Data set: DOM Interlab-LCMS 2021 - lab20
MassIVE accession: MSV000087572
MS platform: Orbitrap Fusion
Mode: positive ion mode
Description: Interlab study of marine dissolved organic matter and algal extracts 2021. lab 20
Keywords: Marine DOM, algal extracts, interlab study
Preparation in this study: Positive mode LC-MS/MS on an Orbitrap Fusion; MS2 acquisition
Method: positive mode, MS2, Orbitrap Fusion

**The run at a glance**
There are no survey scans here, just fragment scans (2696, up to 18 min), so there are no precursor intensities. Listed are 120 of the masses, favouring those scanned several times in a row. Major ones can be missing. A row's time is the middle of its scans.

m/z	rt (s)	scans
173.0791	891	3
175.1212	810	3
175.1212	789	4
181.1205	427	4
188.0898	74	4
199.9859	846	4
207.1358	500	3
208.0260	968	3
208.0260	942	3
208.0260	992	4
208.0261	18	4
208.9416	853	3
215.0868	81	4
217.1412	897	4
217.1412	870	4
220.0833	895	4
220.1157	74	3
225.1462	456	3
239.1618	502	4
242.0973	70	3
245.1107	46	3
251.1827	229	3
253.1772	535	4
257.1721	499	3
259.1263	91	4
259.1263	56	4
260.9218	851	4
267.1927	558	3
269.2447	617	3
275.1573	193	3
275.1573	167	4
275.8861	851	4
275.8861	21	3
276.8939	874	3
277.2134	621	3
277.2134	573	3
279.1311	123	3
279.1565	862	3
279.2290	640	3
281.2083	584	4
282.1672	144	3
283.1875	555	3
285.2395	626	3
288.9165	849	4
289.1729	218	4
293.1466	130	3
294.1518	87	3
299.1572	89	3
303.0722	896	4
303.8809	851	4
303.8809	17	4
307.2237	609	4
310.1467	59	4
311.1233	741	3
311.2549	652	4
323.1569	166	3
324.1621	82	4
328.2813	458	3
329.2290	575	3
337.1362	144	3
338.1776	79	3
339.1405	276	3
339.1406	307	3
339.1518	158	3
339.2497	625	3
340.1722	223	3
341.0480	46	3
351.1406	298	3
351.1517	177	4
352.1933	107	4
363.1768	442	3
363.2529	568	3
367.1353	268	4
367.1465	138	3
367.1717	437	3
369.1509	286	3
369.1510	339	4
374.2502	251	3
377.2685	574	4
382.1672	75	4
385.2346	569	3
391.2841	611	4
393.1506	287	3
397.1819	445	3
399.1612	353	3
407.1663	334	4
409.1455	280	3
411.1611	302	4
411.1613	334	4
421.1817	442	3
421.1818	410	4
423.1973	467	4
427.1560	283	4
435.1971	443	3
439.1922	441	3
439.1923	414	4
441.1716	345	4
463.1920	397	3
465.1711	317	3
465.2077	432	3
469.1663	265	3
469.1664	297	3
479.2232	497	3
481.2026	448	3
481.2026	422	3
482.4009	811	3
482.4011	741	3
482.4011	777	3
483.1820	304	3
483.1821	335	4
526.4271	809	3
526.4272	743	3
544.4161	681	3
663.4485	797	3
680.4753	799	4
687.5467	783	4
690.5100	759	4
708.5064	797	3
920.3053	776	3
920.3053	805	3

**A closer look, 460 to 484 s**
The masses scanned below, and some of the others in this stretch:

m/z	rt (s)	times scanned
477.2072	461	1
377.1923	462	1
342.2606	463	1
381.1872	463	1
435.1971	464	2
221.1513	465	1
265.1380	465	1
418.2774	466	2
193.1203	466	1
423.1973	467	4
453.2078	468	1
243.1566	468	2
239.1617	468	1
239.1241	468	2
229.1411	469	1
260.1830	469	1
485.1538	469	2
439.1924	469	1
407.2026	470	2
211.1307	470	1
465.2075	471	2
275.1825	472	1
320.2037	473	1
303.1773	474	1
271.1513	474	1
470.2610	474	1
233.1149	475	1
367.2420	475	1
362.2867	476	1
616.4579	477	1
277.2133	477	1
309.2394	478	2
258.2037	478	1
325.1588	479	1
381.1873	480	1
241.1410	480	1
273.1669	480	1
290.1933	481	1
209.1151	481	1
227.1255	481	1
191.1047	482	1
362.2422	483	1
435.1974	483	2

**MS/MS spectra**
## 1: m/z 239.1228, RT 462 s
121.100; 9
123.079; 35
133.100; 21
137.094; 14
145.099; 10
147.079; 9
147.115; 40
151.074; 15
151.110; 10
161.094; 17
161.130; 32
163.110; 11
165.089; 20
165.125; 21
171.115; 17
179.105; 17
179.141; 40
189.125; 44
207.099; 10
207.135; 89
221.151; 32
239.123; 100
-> Best ion formula, uncertain: C11H20NaO4+. This spectrum alone may not be enough to confirm it.

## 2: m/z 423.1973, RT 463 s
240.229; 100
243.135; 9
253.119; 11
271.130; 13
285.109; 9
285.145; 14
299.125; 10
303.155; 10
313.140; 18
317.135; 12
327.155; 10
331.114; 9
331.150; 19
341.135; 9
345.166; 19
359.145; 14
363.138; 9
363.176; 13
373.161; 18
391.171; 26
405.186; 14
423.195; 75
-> Ion C22H31O8+, likely [M+H]+ of C22H30O8; structure open. Estimated probability 0.89.
Peak formulas, by exact mass: 243.135: C16H19O2+ (C6H12O6 lost); 271.130: C17H19O3+ (C5H12O5 lost); 285.145: C18H21O3+ (C4H10O5 lost); 303.155: C18H23O4+ (C4H8O4 lost); 313.140: C19H21O4+; 317.135: C18H21O5+ (C4H10O3 lost); 327.155: C20H23O4+; 331.150: C19H23O5+ (C3H8O3 lost); 341.135: C20H21O5+; 345.166: C20H25O5+ (C2H6O3 lost); 359.145: C20H23O6+; 363.176: C20H27O6+ (C2H4O2 lost); 373.161: C21H25O6+; 391.171: C21H27O7+ (CH4O lost); 405.186: C22H29O7+ (H2O lost); 423.195: precursor

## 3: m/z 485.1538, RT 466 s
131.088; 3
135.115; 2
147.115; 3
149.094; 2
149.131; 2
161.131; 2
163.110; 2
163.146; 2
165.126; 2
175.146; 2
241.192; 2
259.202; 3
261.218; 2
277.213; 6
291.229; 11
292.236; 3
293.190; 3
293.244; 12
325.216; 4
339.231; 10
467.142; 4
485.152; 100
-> Losses from the precursor: H2O to 467.142. By mass alone: 165.126 C11H17O+, 163.146 C12H19+, 163.110 C11H15O+, 161.131 C12H17+, 149.131 C11H17+, 149.094 C10H13O+, 147.115 C11H15+, 135.115 C10H15+. No confident formula. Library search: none.

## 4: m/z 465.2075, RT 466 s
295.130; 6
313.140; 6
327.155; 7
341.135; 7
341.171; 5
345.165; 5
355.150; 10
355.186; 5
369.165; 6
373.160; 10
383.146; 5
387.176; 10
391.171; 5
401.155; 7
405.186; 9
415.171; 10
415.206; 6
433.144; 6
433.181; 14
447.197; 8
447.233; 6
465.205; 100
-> Ion C24H33O9+, likely [M+H]+ of C24H32O9; structure open. Estimated probability 0.87.
Peak formulas, by exact mass: 313.140: C19H21O4+ (C5H12O5 lost); 327.155: C20H23O4+ (C4H10O5 lost); 341.171: C21H25O4+ (C3H8O5 lost); 345.165: C20H25O5+ (C4H8O4 lost); 355.150: C21H23O5+; 355.186: C22H27O4+ (C2H6O5 lost); 369.165: C22H25O5+; 373.160: C21H25O6+ (C3H8O3 lost); 387.176: C22H27O6+ (C2H6O3 lost); 391.171: C21H27O7+ (C3H6O2 lost); 401.155: C22H25O7+; 405.186: C22H29O7+ (C2H4O2 lost); 415.171: C23H27O7+; 433.181: C23H29O8+ (CH4O lost); 447.197: C24H31O8+ (H2O lost); 465.205: precursor

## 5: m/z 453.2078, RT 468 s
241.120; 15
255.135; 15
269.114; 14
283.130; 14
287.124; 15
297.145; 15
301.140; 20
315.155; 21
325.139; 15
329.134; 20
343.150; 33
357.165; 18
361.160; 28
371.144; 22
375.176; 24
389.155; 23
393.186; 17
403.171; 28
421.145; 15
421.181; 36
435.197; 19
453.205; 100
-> Best ion formula, uncertain: C23H33O9+. Estimated probability 0.72.
Peak formulas, by exact mass: 241.120: C16H17O2+; 255.135: C17H19O2+ (C6H14O7 lost); 287.124: C17H19O4+ (C6H14O5 lost); 301.140: C18H21O4+ (C5H12O5 lost); 315.155: C19H23O4+ (C4H10O5 lost); 325.139: C20H21O4+; 343.150: C20H23O5+; 357.165: C21H25O5+; 361.160: C20H25O6+ (C3H8O3 lost); 371.144: C21H23O6+; 375.176: C21H27O6+ (C2H6O3 lost); 389.155: C21H25O7+; 393.186: C21H29O7+ (C2H4O2 lost); 403.171: C22H27O7+; 421.181: C22H29O8+ (CH4O lost); 435.197: C23H31O8+ (H2O lost); 453.205: precursor

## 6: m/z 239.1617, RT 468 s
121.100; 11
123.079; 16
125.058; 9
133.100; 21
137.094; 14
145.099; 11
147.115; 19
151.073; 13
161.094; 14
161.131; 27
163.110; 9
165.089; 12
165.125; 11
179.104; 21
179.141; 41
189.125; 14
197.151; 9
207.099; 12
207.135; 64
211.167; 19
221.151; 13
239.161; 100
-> Ion formula C14H23O3+; adduct and structure open. Estimated probability 1.00.
Peak formulas, by exact mass: 121.100: C9H13+ (C5H10O3 lost); 123.079: C8H11O+ (C6H12O2 lost); 125.058: C7H9O2+ (C7H14O lost); 133.100: C10H13+ (C4H10O3 lost); 137.094: C9H13O+ (C5H10O2 lost); 145.099: C11H13+; 147.115: C11H15+ (C3H8O3 lost); 151.073: C9H11O2+ (C5H12O lost); 161.094: C11H13O+; 161.131: C12H17+ (C2H6O3 lost); 163.110: C11H15O+ (C3H8O2 lost); 165.089: C10H13O2+ (C4H10O lost); 165.125: C11H17O+ (C3H6O2 lost); 179.104: C11H15O2+ (C3H8O lost); 179.141: C12H19O+ (C2H4O2 lost); 189.125: C13H17O+; 197.151: C12H21O2+ (C2H2O lost); 207.135: C13H19O2+ (CH4O lost); 211.167: C13H23O2+ (CO lost); 221.151: C14H21O2+ (H2O lost); 239.161: precursor

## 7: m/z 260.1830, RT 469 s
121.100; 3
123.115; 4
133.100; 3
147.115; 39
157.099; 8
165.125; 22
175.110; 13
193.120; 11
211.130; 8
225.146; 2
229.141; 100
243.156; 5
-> Ion formula C13H26NO4+; adduct and structure open. Estimated probability 1.00.
Peak formulas, by exact mass: 123.115: C9H15+ (C4H11NO4 lost); 147.115: C11H15+; 157.099: C12H13+; 165.125: C11H17O+; 175.110: C12H15O+; 193.120: C12H17O2+; 211.130: C12H19O3+; 229.141: C12H21O4+ (CH5N lost); 243.156: C13H23O4+ (NH3 lost)

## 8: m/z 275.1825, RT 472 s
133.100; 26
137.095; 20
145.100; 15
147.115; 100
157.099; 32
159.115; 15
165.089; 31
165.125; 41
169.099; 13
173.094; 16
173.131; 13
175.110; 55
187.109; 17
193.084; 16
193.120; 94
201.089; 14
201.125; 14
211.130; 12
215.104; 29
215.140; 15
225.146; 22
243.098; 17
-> Ion C14H27O5+, likely [M+H]+ of C14H26O5; structure open. Estimated probability 0.87.
Peak formulas, by exact mass: 133.100: C10H13+; 137.095: C9H13O+; 145.100: C11H13+; 147.115: C11H15+; 157.099: C12H13+; 159.115: C12H15+; 165.125: C11H17O+; 173.094: C12H13O+; 173.131: C13H17+; 175.110: C12H15O+; 187.109: C13H15O+; 193.120: C12H17O2+; 211.130: C12H19O3+; 225.146: C13H21O3+

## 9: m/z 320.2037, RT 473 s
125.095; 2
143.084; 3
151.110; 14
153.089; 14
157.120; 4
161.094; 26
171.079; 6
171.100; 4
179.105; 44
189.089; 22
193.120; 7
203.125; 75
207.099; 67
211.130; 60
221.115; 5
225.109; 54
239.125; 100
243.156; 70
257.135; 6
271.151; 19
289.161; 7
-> Ion formula C15H30NO6+; adduct and structure open. Estimated probability 1.00.
Peak formulas, by exact mass: 151.110: C10H15O+; 153.089: C9H13O2+; 157.120: C9H17O2+ (C6H13NO4 lost); 161.094: C11H13O+; 171.079: C12H11O+; 189.089: C12H13O2+; 193.120: C12H17O2+; 203.125: C10H19O4+ (C5H11NO2 lost); 207.099: C12H15O3+; 211.130: C12H19O3+; 221.115: C13H17O3+; 225.109: C12H17O4+; 239.125: C13H19O4+; 243.156: C13H23O4+ (C2H7NO2 lost); 257.135: C13H21O5+; 271.151: C14H23O5+; 289.161: C14H25O6+ (CH5N lost)

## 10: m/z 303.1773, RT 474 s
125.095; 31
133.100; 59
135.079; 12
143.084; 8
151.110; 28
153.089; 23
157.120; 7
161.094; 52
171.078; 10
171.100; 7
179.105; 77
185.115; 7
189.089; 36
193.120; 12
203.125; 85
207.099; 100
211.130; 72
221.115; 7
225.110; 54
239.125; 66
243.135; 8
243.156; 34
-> Ion C15H27O6+, likely [M+H]+ of C15H26O6; structure open. Estimated probability 0.98. Class: Fatty Acyls.
Peak formulas, by exact mass: 125.095: C8H13O+ (C7H14O5 lost); 133.100: C10H13+; 135.079: C9H11O+; 143.084: C11H11+; 151.110: C10H15O+ (C5H12O5 lost); 153.089: C9H13O2+ (C6H14O4 lost); 157.120: C9H17O2+ (C6H10O4 lost); 161.094: C11H13O+; 171.078: C12H11O+; 171.100: C9H15O3+ (C6H12O3 lost); 185.115: C10H17O3+ (C5H10O3 lost); 189.089: C12H13O2+; 193.120: C12H17O2+; 203.125: C10H19O4+ (C5H8O2 lost); 207.099: C12H15O3+; 211.130: C12H19O3+ (C3H8O3 lost); 221.115: C13H17O3+; 225.110: C12H17O4+; 239.125: C13H19O4+; 243.156: C13H23O4+ (C2H4O2 lost)

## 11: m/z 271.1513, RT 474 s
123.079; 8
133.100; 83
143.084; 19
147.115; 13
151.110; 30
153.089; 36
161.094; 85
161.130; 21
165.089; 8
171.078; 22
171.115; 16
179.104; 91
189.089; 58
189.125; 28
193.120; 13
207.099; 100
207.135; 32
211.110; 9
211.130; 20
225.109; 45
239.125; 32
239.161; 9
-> Ion formula C14H23O5+; adduct and structure open. Estimated probability 1.00.
Peak formulas, by exact mass: 123.079: C8H11O+ (C6H12O4 lost); 133.100: C10H13+ (C4H10O5 lost); 143.084: C11H11+; 147.115: C11H15+ (C3H8O5 lost); 151.110: C10H15O+ (C4H8O4 lost); 153.089: C9H13O2+ (C5H10O3 lost); 161.094: C11H13O+; 161.130: C12H17+ (C2H6O5 lost); 165.089: C10H13O2+ (C4H10O3 lost); 171.078: C12H11O+; 171.115: C13H15+; 179.104: C11H15O2+ (C3H8O3 lost); 189.089: C12H13O2+; 189.125: C13H17O+; 193.120: C12H17O2+ (C2H6O3 lost); 207.099: C12H15O3+; 207.135: C13H19O2+ (CH2O2 + H2O lost); 211.130: C12H19O3+ (C2H4O2 lost); 225.109: C12H17O4+ (C2H6O lost); 239.125: C13H19O4+ (CH4O lost)

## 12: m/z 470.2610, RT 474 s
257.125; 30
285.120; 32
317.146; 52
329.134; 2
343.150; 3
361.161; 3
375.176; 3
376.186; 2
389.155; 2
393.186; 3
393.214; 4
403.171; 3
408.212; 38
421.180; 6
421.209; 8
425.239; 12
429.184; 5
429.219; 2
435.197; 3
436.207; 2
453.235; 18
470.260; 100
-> Ion formula C26H36N3O5+; adduct and structure open. Estimated probability 0.92.
Peak formulas, by exact mass: 257.125: C15H17N2O2+; 285.120: C16H17N2O3+ (C10H19NO2 lost); 317.146: C17H21N2O4+ (C9H15NO lost); 329.134: C19H21O5+ (C7H15N3 lost); 343.150: C20H23O5+ (C6H13N3 lost); 376.186: C24H26NO3+; 408.212: C25H30NO4+ (CH6N2O lost); 425.239: C25H33N2O4+ (CH3NO lost); 453.235: C26H33N2O5+ (NH3 lost); 470.260: precursor

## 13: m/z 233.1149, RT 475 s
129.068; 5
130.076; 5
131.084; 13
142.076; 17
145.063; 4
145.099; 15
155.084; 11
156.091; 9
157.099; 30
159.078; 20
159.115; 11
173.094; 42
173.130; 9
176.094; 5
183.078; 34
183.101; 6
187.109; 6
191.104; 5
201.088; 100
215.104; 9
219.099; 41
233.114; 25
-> Ion formula C14H17O3+; adduct and structure open. Estimated probability 1.00.
Peak formulas, by exact mass: 129.068: C10H9+ (C4H8O3 lost); 131.084: C10H11+ (C4H6O3 lost); 142.076: C11H10+•; 145.063: C10H9O+ (C4H8O2 lost); 145.099: C11H13+ (C3H4O3 lost); 155.084: C12H11+ (C2H6O3 lost); 157.099: C12H13+ (C2H4O3 lost); 159.078: C11H11O+ (C3H6O2 lost); 159.115: C12H15+ (C2H2O3 lost); 173.094: C12H13O+ (C2H4O2 lost); 183.078: C13H11O+; 187.109: C13H15O+ (CH2O2 lost); 191.104: C12H15O2+ (C2H2O lost); 201.088: C13H13O2+ (CH4O lost); 215.104: C14H15O2+ (H2O lost); 219.099: C13H15O3+ (CH2 lost); 233.114: precursor

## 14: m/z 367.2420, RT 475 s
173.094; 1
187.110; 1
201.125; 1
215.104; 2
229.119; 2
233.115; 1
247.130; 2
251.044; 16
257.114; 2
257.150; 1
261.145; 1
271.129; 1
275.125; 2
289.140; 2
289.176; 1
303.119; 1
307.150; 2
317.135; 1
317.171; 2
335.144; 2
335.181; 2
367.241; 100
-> Ion formula C19H36NaO5+; adduct and structure open. This ion alone may not settle the call.

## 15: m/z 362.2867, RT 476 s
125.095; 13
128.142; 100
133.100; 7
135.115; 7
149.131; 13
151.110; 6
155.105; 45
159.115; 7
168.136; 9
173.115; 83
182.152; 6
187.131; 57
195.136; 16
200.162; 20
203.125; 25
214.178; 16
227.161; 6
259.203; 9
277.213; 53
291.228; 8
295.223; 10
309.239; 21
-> Ion formula C19H40NO5+; adduct and structure open. Estimated probability 1.00. Class: Fatty Acyls.
Peak formulas, by exact mass: 125.095: C8H13O+; 133.100: C10H13+; 135.115: C10H15+; 149.131: C11H17+; 151.110: C10H15O+; 155.105: C9H15O2+; 159.115: C12H15+; 168.136: C10H18NO+; 173.115: C9H17O3+ (C10H23NO2 lost); 182.152: C11H20NO+; 187.131: C10H19O3+ (C9H21NO2 lost); 195.136: C12H19O2+; 200.162: C11H22NO2+ (C8H18O3 lost); 203.125: C10H19O4+ (C9H21NO lost); 214.178: C12H24NO2+ (C7H16O3 lost); 259.203: C18H27O+; 277.213: C18H29O2+; 291.228: C19H31O2+; 295.223: C18H31O3+; 309.239: C19H33O3+ (2 H2O + NH3 lost)

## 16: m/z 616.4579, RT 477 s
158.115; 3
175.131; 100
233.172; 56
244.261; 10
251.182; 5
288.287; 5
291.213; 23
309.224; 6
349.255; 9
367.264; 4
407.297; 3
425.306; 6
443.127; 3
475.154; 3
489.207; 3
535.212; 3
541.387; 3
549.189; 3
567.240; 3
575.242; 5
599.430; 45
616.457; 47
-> [M+NH4]+ of C30H62O11; a weak lead is PPG (10), CC(O)COC(C)COC(C)COC(C)COC(C)COC(C)COC(C)COC(C)COC(C)COC(C)CO or something close to it. Estimated probability 0.70.
Peak formulas, by exact mass: 175.131: C9H19O3+; 233.172: C12H25O4+; 244.261: C15H34NO+; 251.182: C12H27O5+; 288.287: C17H38NO2+; 291.213: C15H31O5+; 309.224: C15H33O6+; 367.264: C18H39O7+; 425.306: C21H45O8+ (C9H21NO3 lost); 599.430: C30H63O11+ (NH3 lost); 616.457: precursor
Structure candidates for C30H62O11 [M+NH4]+, most likely first: PPG (10), CC(O)COC(C)COC(C)COC(C)COC(C)COC(C)COC(C)COC(C)COC(C)COC(C)CO, p=27%; other, p=73%

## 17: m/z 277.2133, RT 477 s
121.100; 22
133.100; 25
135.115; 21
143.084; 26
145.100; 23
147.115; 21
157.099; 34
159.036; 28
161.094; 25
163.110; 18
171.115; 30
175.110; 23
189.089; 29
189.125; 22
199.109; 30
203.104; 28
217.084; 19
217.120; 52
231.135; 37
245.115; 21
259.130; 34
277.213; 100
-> Best ion formula, uncertain: C18H29O2+.

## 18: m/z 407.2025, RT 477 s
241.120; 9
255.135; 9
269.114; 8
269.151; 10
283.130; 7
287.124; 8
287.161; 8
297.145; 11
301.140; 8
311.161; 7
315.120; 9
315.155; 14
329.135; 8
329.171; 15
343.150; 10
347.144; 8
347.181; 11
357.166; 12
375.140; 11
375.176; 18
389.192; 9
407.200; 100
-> Ion C22H31O7+, likely [M+H]+ of C22H30O7; structure open. Estimated probability 0.96.
Peak formulas, by exact mass: 241.120: C16H17O2+ (C6H14O5 lost); 255.135: C17H19O2+ (C5H12O5 lost); 269.151: C18H21O2+ (C4H10O5 lost); 287.124: C17H19O4+ (C5H12O3 lost); 287.161: C18H23O3+ (C4H8O4 lost); 297.145: C19H21O3+; 301.140: C18H21O4+ (C4H10O3 lost); 311.161: C20H23O3+; 315.155: C19H23O4+ (C3H8O3 lost); 329.135: C19H21O5+; 329.171: C20H25O4+ (C2H6O3 lost); 343.150: C20H23O5+; 347.144: C19H23O6+ (C3H8O lost); 347.181: C20H27O5+ (C2H4O2 lost); 357.166: C21H25O5+; 375.176: C21H27O6+ (CH4O lost); 389.192: C22H29O6+ (H2O lost); 407.200: precursor

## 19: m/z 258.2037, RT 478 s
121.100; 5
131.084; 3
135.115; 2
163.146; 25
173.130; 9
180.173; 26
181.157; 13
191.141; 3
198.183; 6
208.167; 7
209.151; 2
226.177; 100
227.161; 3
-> Ion formula C14H28NO3+; adduct and structure open. Estimated probability 1.00. Class: Fatty Acyls.
Peak formulas, by exact mass: 121.100: C9H13+; 163.146: C12H19+; 173.130: C13H17+; 180.173: C12H22N+ (C2H6O3 lost); 181.157: C12H21O+ (C2H7NO2 lost); 198.183: C12H24NO+ (C2H4O2 lost); 208.167: C13H22NO+; 226.177: C13H24NO2+ (CH4O lost)

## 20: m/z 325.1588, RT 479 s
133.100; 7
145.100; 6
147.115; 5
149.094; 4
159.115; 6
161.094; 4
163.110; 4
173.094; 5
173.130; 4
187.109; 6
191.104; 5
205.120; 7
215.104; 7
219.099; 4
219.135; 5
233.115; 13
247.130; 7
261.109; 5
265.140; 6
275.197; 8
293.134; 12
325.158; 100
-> Best ion formula, uncertain: C15H26NaO6+. This ion alone may not settle the call. Estimated probability 0.74.
Peak formulas, by exact mass: 133.100: C10H13+; 145.100: C11H13+; 147.115: C11H15+; 149.094: C10H13O+; 159.115: C12H15+; 161.094: C11H13O+; 163.110: C11H15O+; 173.094: C12H13O+; 173.130: C13H17+; 187.109: C13H15O+; 191.104: C12H15O2+; 205.120: C13H17O2+; 215.104: C14H15O2+; 219.099: C13H15O3+; 219.135: C14H19O2+; 233.115: C14H17O3+; 247.130: C15H19O3+; 265.140: C15H21O4+; 325.158: precursor

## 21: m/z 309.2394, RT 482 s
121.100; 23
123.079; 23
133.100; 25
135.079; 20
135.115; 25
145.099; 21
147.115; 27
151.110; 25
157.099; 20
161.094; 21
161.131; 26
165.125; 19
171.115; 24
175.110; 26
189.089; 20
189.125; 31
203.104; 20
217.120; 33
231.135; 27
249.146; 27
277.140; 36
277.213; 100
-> Best ion formula, uncertain: C19H33O3+. Estimated probability 0.84.
Peak formulas, by exact mass: 121.100: C9H13+ (C10H20O3 lost); 123.079: C8H11O+ (C11H22O2 lost); 133.100: C10H13+ (C9H20O3 lost); 135.079: C9H11O+ (C10H22O2 lost); 135.115: C10H15+ (C9H18O3 lost); 145.099: C11H13+; 147.115: C11H15+ (C8H18O3 lost); 151.110: C10H15O+ (C9H18O2 lost); 157.099: C12H13+; 161.094: C11H13O+; 161.131: C12H17+ (C7H16O3 lost); 165.125: C11H17O+ (C8H16O2 lost); 277.213: C18H29O2+ (CH4O lost)

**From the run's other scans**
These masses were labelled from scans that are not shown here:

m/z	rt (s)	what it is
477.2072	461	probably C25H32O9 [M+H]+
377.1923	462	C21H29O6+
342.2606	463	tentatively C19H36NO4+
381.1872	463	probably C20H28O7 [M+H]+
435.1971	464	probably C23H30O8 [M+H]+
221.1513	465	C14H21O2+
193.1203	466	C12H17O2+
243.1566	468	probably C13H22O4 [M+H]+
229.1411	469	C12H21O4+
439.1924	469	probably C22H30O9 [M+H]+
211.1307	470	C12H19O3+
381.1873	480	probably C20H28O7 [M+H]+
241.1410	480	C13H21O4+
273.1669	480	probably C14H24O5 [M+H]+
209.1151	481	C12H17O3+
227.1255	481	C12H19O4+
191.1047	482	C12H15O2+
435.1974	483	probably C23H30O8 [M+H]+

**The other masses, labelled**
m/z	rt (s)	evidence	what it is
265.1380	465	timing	probably [M+Na]+ of the molecule that gives 243.1566 (C13H22O4)
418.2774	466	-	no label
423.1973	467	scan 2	probably C22H30O8 [M+H]+
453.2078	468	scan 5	tentatively C23H33O9+
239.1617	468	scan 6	C14H23O3+
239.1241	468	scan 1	tentatively C11H20NaO4+
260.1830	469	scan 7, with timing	probably [M+NH4]+ of the molecule that gives 243.1566 (C13H22O4)
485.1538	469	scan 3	no label
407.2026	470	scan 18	probably C22H30O7 [M+H]+
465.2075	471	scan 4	probably C24H32O9 [M+H]+
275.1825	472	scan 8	probably C14H26O5 [M+H]+
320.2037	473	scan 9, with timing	probably [M+NH4]+ of the molecule that gives 303.1773 (C15H26O6)
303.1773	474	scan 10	probably C15H26O6 [M+H]+
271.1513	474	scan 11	C14H23O5+
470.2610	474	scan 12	C26H36N3O5+
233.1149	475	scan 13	C14H17O3+
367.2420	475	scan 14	probably C19H36NaO5+
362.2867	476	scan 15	C19H40NO5+
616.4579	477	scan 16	tentatively PPG (10) or an isomer, C30H62O11 [M+NH4]+, usually a lab contaminant
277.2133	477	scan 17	tentatively C18H29O2+
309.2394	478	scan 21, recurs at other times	tentatively C19H33O3+ (perhaps background, or a peak's tail)
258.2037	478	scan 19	C14H28NO3+
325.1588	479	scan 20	tentatively C15H26NaO6+
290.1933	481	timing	probably [M+NH4]+ of the molecule that gives 273.1669 (C14H24O5)
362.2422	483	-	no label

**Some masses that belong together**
- At 468 s, 3 masses probably come from one molecule, C13H22O4: 243.1566 [M+H]+, 265.1380 [M+Na]+ and 260.1830 [M+NH4]+.
- At 474 s, 2 masses probably come from one molecule, C15H26O6: 303.1773 [M+H]+ and 320.2037 [M+NH4]+.
- At 480 s, 2 masses probably come from one molecule, C14H24O5: 273.1669 [M+H]+ and 290.1933 [M+NH4]+.